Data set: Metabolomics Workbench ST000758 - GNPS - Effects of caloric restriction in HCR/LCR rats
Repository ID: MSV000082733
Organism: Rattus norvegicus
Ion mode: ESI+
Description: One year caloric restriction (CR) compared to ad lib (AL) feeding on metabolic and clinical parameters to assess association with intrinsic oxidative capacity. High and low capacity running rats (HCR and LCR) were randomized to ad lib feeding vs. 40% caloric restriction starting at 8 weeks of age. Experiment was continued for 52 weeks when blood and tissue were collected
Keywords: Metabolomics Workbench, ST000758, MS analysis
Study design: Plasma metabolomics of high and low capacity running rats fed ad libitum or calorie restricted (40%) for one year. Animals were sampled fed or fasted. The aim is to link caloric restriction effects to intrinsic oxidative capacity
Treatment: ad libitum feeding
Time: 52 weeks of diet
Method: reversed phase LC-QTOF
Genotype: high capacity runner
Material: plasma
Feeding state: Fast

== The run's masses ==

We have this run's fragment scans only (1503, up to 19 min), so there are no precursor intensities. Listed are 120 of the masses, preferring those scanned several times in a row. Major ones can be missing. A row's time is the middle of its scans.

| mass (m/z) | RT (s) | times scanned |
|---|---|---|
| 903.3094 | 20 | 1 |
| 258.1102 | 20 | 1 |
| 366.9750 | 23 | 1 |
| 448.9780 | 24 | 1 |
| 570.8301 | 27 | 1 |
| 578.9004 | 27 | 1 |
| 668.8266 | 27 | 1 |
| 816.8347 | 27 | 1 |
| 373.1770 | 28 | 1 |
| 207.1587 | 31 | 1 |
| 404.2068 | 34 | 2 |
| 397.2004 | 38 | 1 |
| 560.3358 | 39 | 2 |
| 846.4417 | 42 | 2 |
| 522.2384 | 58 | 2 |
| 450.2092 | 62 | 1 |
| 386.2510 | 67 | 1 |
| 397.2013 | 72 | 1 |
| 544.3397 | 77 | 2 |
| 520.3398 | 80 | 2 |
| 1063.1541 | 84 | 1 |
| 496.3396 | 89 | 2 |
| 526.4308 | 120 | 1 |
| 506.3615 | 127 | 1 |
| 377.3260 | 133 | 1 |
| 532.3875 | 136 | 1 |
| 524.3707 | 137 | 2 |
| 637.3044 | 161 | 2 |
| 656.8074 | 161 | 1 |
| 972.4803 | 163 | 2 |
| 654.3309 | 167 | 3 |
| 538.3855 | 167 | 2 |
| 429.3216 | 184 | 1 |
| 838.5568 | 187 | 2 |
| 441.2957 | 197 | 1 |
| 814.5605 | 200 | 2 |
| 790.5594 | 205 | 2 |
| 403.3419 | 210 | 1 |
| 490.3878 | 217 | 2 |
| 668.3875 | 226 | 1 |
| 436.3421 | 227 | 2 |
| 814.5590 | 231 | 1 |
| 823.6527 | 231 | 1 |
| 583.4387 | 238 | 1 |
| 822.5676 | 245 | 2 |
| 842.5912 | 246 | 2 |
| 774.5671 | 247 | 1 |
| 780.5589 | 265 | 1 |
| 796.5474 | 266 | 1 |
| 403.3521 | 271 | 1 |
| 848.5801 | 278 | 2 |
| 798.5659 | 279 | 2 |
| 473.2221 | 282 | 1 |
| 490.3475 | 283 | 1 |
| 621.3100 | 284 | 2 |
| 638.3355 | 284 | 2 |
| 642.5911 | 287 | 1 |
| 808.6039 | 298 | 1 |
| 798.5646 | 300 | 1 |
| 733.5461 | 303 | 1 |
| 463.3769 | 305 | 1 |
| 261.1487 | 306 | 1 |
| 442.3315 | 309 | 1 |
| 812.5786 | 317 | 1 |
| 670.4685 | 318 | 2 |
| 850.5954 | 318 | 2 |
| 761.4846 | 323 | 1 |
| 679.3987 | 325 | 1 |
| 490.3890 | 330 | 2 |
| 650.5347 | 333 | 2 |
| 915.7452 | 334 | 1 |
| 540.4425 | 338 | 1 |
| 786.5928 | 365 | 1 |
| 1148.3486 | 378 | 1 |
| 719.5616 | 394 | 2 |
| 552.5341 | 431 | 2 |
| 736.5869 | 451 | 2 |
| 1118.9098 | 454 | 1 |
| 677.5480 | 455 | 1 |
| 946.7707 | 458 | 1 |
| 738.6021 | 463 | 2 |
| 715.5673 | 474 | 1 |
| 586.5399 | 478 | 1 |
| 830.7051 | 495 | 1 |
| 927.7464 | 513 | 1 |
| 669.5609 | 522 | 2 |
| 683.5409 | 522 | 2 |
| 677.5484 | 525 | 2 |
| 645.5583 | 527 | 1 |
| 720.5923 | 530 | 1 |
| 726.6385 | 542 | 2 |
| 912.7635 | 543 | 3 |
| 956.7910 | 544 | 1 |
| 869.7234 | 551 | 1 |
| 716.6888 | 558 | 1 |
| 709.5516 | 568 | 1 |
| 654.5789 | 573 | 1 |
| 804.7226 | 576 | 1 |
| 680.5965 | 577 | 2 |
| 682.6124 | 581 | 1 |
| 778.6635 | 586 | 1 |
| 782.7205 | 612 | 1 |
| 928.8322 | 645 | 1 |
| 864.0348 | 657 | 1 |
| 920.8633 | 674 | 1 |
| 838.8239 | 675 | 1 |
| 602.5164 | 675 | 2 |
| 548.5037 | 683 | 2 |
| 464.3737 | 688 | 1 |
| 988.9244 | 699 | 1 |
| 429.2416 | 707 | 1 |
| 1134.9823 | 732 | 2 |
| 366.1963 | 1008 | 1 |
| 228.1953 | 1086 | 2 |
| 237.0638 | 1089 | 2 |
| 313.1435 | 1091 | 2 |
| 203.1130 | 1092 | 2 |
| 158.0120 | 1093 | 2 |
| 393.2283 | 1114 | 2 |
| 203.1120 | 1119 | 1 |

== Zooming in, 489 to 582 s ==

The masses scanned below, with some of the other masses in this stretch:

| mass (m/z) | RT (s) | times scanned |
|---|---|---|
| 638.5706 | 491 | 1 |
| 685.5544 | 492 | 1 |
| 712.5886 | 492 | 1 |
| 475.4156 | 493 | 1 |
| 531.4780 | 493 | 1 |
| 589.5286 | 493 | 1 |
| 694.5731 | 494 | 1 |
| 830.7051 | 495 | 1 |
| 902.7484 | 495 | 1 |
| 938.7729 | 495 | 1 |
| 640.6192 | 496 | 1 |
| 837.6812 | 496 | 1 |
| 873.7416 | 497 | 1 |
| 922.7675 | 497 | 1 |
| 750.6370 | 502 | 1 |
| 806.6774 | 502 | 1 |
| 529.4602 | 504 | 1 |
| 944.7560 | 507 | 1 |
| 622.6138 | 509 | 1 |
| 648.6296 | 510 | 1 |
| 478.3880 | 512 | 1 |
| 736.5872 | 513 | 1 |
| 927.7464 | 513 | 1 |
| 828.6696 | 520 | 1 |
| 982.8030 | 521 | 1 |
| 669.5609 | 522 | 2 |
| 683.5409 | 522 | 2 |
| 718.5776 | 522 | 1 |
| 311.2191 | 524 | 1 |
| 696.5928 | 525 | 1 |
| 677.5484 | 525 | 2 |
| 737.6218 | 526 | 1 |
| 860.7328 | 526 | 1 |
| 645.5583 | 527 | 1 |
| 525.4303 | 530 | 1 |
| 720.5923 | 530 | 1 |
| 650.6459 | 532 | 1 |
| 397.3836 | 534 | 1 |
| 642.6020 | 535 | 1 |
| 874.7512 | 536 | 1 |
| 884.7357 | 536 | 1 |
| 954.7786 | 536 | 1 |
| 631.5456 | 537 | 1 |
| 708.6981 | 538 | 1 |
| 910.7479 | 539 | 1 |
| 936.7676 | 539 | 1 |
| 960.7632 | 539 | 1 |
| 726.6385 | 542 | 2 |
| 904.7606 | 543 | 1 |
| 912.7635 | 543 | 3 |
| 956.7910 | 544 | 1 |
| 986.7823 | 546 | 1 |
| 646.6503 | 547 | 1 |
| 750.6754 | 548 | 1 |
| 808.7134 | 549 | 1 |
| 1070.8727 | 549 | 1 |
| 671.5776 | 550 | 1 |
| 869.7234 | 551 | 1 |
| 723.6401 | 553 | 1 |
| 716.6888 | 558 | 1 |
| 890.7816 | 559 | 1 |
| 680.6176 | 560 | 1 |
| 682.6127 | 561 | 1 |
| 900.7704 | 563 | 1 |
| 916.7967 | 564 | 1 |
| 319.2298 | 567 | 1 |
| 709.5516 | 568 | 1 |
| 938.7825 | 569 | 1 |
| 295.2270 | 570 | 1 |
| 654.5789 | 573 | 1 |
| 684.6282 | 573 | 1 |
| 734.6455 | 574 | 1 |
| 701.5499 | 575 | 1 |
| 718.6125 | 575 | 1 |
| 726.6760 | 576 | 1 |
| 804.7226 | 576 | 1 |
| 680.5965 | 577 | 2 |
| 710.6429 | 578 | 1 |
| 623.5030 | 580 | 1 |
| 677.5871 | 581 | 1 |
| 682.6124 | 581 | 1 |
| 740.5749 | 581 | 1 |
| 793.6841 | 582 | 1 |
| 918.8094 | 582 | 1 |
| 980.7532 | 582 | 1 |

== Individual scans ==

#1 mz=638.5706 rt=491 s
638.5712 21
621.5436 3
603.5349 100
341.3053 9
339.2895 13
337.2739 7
Likely formula C39H72O5 ([M+NH4]+, ion C39H76NO5+).
Fragment ions: m/z 337.2739 C21H37O3+; m/z 339.2895 C21H39O3+; m/z 341.3053 C21H41O3+; m/z 603.5349 C39H71O4+; m/z 638.5712 C39H76NO5+ precursor

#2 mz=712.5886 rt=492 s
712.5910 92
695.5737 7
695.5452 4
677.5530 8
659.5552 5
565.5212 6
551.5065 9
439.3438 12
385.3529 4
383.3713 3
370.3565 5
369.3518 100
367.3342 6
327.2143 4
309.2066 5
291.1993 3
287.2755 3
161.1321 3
Tentative composition C45H78NO5+. Another ion of the same compound would help confirm this.
Fragment ions: m/z 309.2066 C18H29O4+; m/z 369.3518 C27H45+; m/z 439.3438 C26H47O5+; m/z 551.5065 C35H67O4+; m/z 565.5212 C36H69O4+; m/z 677.5530 C45H73O4+; m/z 712.5910 C45H78NO5+ precursor

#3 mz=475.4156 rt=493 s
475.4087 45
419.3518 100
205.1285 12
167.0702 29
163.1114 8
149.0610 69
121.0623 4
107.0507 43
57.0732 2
Tentatively octadecyl 3-(3-tert-butyl-4-hydroxyphenyl)propanoate, CCCCCCCCCCCCCCCCCCOC(=O)CCc1ccc(O)c(C(C)(C)C)c1 or a related isomer (C31H54O3, [M+H]+).
Fragment ions: m/z 149.0610 C9H9O2+; m/z 163.1114 C11H15O+; m/z 167.0702 C9H11O3+; m/z 419.3518 C27H47O3+

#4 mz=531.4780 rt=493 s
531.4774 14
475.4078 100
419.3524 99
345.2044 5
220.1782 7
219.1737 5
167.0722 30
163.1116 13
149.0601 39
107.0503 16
Tentative composition C35H63O3+.
Fragment ions: m/z 107.0503 C7H7O+; m/z 149.0601 C9H9O2+; m/z 163.1116 C11H15O+; m/z 219.1737 C15H23O+; m/z 419.3524 C27H47O3+; m/z 531.4774 C35H63O3+ precursor

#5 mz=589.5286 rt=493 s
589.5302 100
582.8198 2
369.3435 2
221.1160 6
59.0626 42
Ion formula C37H69N2O3+; adduct and structure open. Another ion of the same compound would help confirm this.

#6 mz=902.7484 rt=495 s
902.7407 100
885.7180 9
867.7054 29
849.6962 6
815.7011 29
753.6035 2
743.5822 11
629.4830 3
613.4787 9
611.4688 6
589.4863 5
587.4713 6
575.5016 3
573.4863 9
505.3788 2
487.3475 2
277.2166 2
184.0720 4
Tentative composition C55H100NO8+.
Fragment ions: m/z 277.2166 C18H29O2+; m/z 573.4863 C37H65O4+; m/z 575.5016 C37H67O4+; m/z 587.4713 C37H63O5+; m/z 589.4863 C37H65O5+; m/z 629.4830 C39H65O6+; m/z 743.5822 C46H79O7+; m/z 815.7011 C51H93NO6+•; m/z 849.6962 C55H93O6+; m/z 867.7054 C55H95O7+; m/z 885.7180 C55H97O8+; m/z 902.7407 C55H100NO8+ precursor

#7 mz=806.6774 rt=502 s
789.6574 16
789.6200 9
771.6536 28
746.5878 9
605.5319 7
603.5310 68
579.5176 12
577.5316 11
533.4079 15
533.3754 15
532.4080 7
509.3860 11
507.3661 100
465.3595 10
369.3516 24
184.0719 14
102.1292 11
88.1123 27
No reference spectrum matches. No confident formula. Neutral losses: NH3 to 789.6574. Fragments with one fitting formula: 88.1123 C5H14N+.

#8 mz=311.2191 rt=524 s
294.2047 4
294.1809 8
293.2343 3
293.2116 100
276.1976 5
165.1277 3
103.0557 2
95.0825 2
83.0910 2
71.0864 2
Tentatively the lipid FA 18:3;O2 (C18H30O4, [M+H]+). A better scan would help confirm this.
Fragment ions: m/z 293.2116 C18H29O3+

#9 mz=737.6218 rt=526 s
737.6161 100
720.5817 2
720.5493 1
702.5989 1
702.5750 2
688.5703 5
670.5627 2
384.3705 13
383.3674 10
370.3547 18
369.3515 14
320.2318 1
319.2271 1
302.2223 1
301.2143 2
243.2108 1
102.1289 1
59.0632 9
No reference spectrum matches. No confident formula. Fragments with one fitting formula: 102.1289 C6H16N+.

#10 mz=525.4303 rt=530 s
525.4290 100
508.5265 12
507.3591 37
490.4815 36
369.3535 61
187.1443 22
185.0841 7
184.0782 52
Tentative composition C35H57O3+.

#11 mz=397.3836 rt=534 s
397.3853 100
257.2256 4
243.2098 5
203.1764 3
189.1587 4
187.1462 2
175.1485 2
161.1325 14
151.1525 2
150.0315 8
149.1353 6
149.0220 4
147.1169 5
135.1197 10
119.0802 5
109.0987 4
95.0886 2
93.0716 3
Ion formula C29H49+; adduct and structure open.

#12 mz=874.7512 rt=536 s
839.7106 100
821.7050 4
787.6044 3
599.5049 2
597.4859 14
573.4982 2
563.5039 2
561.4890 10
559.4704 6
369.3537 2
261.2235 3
Tentative composition C54H100NO7+.
Fragment ions: m/z 559.4704 C36H63O4+; m/z 561.4890 C36H65O4+; m/z 821.7050 C54H93O5+; m/z 839.7106 C54H95O6+

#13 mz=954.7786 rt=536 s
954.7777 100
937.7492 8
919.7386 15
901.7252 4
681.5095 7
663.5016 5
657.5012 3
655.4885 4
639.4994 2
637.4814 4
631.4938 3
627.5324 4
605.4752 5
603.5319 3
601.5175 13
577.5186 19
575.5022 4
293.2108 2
Tentative composition C57H105NNaO8+. Another ion of the same compound would help confirm this.
Fragment ions: m/z 603.5319 C37H72NaO4+; m/z 637.4814 C39H66NaO5+; m/z 639.4994 C39H68NaO5+; m/z 655.4885 C39H68NaO6+; m/z 681.5095 C41H70NaO6+; m/z 937.7492 C57H102NaO8+; m/z 954.7777 C57H105NNaO8+ precursor

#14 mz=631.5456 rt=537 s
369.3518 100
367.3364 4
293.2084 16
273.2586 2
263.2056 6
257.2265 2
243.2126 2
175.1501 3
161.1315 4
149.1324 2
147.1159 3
Tentatively the lipid CE 17:4 (C44H70O2, [M+H]+).
Fragment ions: m/z 369.3518 C27H45+

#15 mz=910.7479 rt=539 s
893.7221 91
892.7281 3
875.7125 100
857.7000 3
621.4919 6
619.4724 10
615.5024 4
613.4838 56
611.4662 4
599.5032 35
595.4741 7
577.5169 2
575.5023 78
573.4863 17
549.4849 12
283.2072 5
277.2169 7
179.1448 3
Likely formula C57H96O7 ([M+NH4]+, ion C57H100NO7+).
Fragment ions: m/z 277.2169 C18H29O2+; m/z 283.2072 C20H27O+; m/z 573.4863 C37H65O4+; m/z 575.5023 C37H67O4+; m/z 595.4741 C39H63O4+; m/z 599.5032 C39H67O4+; m/z 611.4662 C39H63O5+; m/z 613.4838 C39H65O5+; m/z 621.4919 C41H65O4+; m/z 875.7125 C57H95O6+; m/z 893.7221 C57H97O7+

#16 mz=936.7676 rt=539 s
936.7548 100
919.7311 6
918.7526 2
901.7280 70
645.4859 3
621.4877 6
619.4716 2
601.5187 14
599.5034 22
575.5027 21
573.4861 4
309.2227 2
Tentative composition C59H102NO7+.
Fragment ions: m/z 573.4861 C37H65O4+; m/z 575.5027 C37H67O4+; m/z 599.5034 C39H67O4+; m/z 601.5187 C39H69O4+; m/z 621.4877 C41H65O4+; m/z 901.7280 C59H97O6+

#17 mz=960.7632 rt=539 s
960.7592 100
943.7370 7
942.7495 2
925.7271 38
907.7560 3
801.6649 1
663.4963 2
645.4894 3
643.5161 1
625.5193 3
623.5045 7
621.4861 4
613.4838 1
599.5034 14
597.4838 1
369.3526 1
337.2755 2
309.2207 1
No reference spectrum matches. No confident formula. Neutral losses: NH3 to 943.7370, H2O + NH3 to 925.7271.

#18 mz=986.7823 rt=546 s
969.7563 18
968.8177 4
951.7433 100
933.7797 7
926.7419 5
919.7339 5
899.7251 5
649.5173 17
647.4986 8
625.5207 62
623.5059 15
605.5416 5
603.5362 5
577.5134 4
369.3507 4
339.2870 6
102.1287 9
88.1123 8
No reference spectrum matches. No confident formula. Neutral losses: NH3 to 969.7563. Fragments with one fitting formula: 102.1287 C6H16N+, 88.1123 C5H14N+.

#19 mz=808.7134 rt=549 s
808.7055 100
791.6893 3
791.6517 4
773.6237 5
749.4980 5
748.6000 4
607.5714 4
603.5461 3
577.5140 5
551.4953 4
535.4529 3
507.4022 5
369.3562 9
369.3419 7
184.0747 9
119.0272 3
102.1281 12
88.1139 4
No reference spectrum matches. No confident formula. Neutral losses: NH3 to 791.6893. Fragments with one fitting formula: 102.1281 C6H16N+.

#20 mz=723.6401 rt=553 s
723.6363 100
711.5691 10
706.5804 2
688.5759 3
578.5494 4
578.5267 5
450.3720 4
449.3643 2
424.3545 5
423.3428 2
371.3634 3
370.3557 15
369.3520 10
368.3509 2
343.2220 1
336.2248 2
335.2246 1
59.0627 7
Ion formula C47H83N2O3+; adduct and structure open. Another ion of the same compound would help confirm this.
Fragment ions: m/z 368.3509 C23H46NO2+; m/z 369.3520 C27H45+; m/z 371.3634 C22H47N2O2+; m/z 449.3643 C31H47NO+•; m/z 450.3720 C31H48NO+; m/z 578.5494 C37H72NO3+; m/z 723.6363 C47H83N2O3+ precursor

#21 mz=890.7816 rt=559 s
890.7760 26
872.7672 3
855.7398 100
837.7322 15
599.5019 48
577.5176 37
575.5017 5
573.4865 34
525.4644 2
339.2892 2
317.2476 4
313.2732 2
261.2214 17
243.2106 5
Likely formula C55H100O7 ([M+NH4]+, ion C55H104NO7+).
Fragment ions: m/z 243.2106 C18H27+; m/z 261.2214 C18H29O+; m/z 573.4865 C37H65O4+; m/z 575.5017 C37H67O4+; m/z 577.5176 C37H69O4+; m/z 837.7322 C55H97O5+; m/z 855.7398 C55H99O6+; m/z 890.7760 C55H104NO7+ precursor

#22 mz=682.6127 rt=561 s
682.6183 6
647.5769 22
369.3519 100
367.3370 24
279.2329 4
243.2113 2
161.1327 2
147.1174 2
Ion formula C45H80NO3+; adduct and structure open.
Fragment ions: m/z 367.3370 C27H43+; m/z 369.3519 C27H45+; m/z 647.5769 C45H75O2+; m/z 682.6183 C45H80NO3+ precursor

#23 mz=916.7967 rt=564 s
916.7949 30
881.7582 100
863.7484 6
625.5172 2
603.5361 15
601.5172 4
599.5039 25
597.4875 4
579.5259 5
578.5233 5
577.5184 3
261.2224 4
Tentative composition C57H106NO7+.
Fragment ions: m/z 261.2224 C18H29O+; m/z 599.5039 C39H67O4+; m/z 601.5172 C39H69O4+; m/z 603.5361 C39H71O4+; m/z 863.7484 C57H99O5+; m/z 881.7582 C57H101O6+; m/z 916.7949 C57H106NO7+ precursor

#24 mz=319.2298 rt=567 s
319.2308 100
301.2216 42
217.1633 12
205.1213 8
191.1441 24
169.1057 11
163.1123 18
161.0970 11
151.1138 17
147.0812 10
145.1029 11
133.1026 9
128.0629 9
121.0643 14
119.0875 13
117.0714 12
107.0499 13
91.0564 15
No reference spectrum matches. Formula candidates: C17H35O3S+, score 0.28. Neutral losses: H2O to 301.2216. Fragments with one fitting formula: 133.1026 C10H13+, 107.0499 C7H7O+.

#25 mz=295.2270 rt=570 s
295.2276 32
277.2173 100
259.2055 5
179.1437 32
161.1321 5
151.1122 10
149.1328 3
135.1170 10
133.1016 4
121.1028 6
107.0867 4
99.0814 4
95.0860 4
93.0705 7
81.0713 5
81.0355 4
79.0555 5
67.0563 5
Ion formula C18H31O3+; adduct and structure open.
Fragment ions: m/z 79.0555 C6H7+; m/z 93.0705 C7H9+; m/z 99.0814 C6H11O+; m/z 107.0867 C8H11+; m/z 133.1016 C10H13+; m/z 135.1170 C10H15+; m/z 151.1122 C10H15O+; m/z 161.1321 C12H17+; m/z 179.1437 C12H19O+; m/z 259.2055 C18H27O+; m/z 277.2173 C18H29O2+; m/z 295.2276 C18H31O3+ precursor

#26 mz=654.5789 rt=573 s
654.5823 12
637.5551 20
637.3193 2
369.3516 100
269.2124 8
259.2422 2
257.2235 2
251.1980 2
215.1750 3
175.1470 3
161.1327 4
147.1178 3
Likely formula C43H72O3 ([M+NH4]+, ion C43H76NO3+).
Fragment ions: m/z 161.1327 C12H17+; m/z 269.2124 C16H29O3+; m/z 369.3516 C27H45+; m/z 637.5551 C43H73O3+; m/z 654.5823 C43H76NO3+ precursor

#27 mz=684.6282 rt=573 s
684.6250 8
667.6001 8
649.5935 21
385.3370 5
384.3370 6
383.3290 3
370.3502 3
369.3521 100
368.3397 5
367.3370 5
Lipid CE 18:1;O (C45H78O3, [M+NH4]+); chains and positions are not fixed.
Fragment ions: m/z 367.3370 C27H43+; m/z 369.3521 C27H45+; m/z 649.5935 C45H77O2+; m/z 667.6001 C45H79O3+; m/z 684.6250 C45H82NO3+ precursor

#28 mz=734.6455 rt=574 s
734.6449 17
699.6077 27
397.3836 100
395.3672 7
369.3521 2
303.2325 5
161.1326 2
Likely formula C49H80O3 ([M+NH4]+, ion C49H84NO3+). Likely class: Steroids and steroid derivatives.
Fragment ions: m/z 303.2325 C20H31O2+; m/z 395.3672 C29H47+; m/z 397.3836 C29H49+; m/z 699.6077 C49H79O2+; m/z 734.6449 C49H84NO3+ precursor
Chance of each structure for C49H80O3 [M+NH4]+: CCCCCC=CCC=CCC=CC=CC(O)CCCC(=O)OC1CCC2(C)C(=CCC3C2CCC2(C)C(C(C)CCC(CC)C(C)C)CCC32)C1 (in silico): 6%; CCCCCC(O)C=CC=CCC=CCC=CCCCC(=O)OC1CCC2(C)C(=CCC3C2CCC2(C)C(C(C)CCC(CC)C(C)C)CCC32)C1 (in silico): 4%; other: 90%

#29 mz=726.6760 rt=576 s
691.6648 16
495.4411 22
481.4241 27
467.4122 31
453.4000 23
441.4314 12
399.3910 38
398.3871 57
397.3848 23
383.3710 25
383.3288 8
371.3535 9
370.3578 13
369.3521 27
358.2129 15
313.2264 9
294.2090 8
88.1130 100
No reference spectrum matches. No confident formula. Fragments with one fitting formula: 88.1130 C5H14N+.

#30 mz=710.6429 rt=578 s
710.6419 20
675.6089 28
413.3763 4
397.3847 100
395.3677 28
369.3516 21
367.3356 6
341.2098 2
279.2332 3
Likely formula C47H80O3 ([M+NH4]+, ion C47H84NO3+).
Fragment ions: m/z 367.3356 C27H43+; m/z 369.3516 C27H45+; m/z 395.3677 C29H47+; m/z 397.3847 C29H49+; m/z 413.3763 C29H49O+; m/z 675.6089 C47H79O2+; m/z 710.6419 C47H84NO3+ precursor
Chance of each structure for C47H80O3 [M+NH4]+: CCC=CCC=CCC=CCCCCCCCC(=O)OC1(O)CCCC2CCC3C4CCC(C(C)CCC(CC)C(C)C)C4(C)CCC3C21C: 7%; CCCCCC=CC=CC(O)CCCCCCCC(=O)OC1CCC2(C)C(=CCC3C2CCC2(C)C(C(C)CCC(CC)C(C)C)CCC32)C1 (in silico): 6%; CCCCCC(O)C=CC=CCCCCCCCC(=O)OC1CCC2(C)C(=CCC3C2CCC2(C)C(C(C)CCC(CC)C(C)C)CCC32)C1 (in silico): 5%; CCCCCC1OC1CC=CCCCCCCCC(=O)OC1CCC2(C)C(=CCC3C2CCC2(C)C(C(C)CCC(CC)C(C)C)CCC32)C1 (in silico): 4%; other: 78%

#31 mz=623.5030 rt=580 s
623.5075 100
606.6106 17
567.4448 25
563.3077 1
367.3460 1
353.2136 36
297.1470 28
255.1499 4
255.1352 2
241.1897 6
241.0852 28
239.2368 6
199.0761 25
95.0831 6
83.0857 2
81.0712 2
Ion formula C41H67O4+; adduct and structure open.
Fragment ions: m/z 83.0857 C6H11+; m/z 199.0761 C13H11O2+; m/z 239.2368 C16H31O+; m/z 241.0852 C15H13O3+; m/z 353.2136 C23H29O3+; m/z 567.4448 C37H59O4+; m/z 623.5075 C41H67O4+ precursor

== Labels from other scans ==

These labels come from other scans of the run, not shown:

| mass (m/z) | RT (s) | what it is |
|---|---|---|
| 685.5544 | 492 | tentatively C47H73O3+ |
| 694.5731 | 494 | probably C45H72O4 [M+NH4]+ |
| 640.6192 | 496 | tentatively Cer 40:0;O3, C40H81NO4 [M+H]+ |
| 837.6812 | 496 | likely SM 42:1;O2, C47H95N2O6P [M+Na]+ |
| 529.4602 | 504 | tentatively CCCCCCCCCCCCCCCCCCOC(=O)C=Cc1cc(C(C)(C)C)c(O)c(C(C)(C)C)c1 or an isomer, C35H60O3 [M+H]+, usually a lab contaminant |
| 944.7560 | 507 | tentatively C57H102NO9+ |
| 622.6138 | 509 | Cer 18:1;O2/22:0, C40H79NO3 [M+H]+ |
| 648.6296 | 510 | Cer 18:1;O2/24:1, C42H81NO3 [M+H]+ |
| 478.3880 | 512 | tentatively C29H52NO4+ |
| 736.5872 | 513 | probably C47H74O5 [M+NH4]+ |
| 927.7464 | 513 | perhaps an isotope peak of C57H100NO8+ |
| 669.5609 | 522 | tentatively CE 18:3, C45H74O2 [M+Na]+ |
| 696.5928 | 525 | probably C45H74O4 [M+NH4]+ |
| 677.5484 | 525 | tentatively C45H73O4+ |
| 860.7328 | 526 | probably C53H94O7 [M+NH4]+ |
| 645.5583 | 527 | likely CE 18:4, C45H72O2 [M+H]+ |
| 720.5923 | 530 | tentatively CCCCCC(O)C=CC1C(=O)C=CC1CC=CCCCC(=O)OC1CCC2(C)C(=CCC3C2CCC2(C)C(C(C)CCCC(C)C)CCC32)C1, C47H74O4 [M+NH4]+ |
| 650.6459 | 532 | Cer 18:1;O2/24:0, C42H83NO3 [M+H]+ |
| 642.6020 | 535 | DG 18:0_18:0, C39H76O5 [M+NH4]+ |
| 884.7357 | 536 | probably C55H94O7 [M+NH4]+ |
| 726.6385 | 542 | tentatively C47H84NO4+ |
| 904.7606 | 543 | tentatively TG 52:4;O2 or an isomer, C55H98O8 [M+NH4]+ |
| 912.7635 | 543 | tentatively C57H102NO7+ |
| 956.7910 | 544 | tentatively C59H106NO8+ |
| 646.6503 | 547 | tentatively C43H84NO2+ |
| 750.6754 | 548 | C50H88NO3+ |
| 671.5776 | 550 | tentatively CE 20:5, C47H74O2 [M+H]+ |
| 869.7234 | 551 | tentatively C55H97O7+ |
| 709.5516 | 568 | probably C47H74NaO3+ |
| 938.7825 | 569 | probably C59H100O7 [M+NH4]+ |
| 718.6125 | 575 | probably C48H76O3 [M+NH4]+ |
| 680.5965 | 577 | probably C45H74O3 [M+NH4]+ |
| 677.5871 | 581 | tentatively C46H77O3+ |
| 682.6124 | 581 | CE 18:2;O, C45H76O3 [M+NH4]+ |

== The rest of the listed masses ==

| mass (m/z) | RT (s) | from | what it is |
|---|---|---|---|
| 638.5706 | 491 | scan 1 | probably C39H72O5 [M+NH4]+ |
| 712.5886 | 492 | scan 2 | tentatively C45H78NO5+ |
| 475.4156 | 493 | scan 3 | tentatively octadecyl 3-(3-tert-butyl-4-hydroxyphenyl)propanoate or an isomer, C31H54O3 [M+H]+, usually a lab contaminant |
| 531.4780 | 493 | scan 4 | tentatively C35H63O3+ |
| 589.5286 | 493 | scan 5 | probably C37H69N2O3+ |
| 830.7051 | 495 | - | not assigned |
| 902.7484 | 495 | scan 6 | tentatively C55H100NO8+ |
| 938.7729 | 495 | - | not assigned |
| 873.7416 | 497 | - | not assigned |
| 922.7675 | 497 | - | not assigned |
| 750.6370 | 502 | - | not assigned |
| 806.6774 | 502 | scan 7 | not assigned |
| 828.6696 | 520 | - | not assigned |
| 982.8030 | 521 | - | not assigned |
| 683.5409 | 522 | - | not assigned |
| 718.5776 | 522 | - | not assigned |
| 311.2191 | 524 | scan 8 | tentatively FA 18:3;O2, C18H30O4 [M+H]+ |
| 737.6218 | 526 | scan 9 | not assigned |
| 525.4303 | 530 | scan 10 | tentatively C35H57O3+ |
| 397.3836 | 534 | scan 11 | probably C29H49+ |
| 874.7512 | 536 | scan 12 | tentatively C54H100NO7+ |
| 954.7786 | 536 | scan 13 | tentatively C57H105NNaO8+ |
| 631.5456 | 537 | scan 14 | tentatively CE 17:4, C44H70O2 [M+H]+ |
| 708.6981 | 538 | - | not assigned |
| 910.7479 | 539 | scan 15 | probably C57H96O7 [M+NH4]+ |
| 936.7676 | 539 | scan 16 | tentatively C59H102NO7+ |
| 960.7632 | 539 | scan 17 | not assigned |
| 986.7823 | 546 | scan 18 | not assigned |
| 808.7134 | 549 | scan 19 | not assigned |
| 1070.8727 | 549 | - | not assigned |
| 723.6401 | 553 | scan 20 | probably C47H83N2O3+ |
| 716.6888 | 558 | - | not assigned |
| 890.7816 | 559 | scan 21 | probably C55H100O7 [M+NH4]+ |
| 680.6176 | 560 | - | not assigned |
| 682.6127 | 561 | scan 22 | C45H80NO3+ |
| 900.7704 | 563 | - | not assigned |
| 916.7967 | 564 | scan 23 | tentatively C57H106NO7+ |
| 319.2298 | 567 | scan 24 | not assigned |
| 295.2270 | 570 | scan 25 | C18H31O3+ |
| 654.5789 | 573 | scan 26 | probably C43H72O3 [M+NH4]+ |
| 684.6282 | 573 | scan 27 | CE 18:1;O, C45H78O3 [M+NH4]+ |
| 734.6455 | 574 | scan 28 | probably C49H80O3 [M+NH4]+ |
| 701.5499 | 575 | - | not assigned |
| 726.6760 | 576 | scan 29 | not assigned |
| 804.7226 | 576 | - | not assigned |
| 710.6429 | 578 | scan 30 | probably C47H80O3 [M+NH4]+ |
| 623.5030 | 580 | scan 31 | C41H67O4+ |
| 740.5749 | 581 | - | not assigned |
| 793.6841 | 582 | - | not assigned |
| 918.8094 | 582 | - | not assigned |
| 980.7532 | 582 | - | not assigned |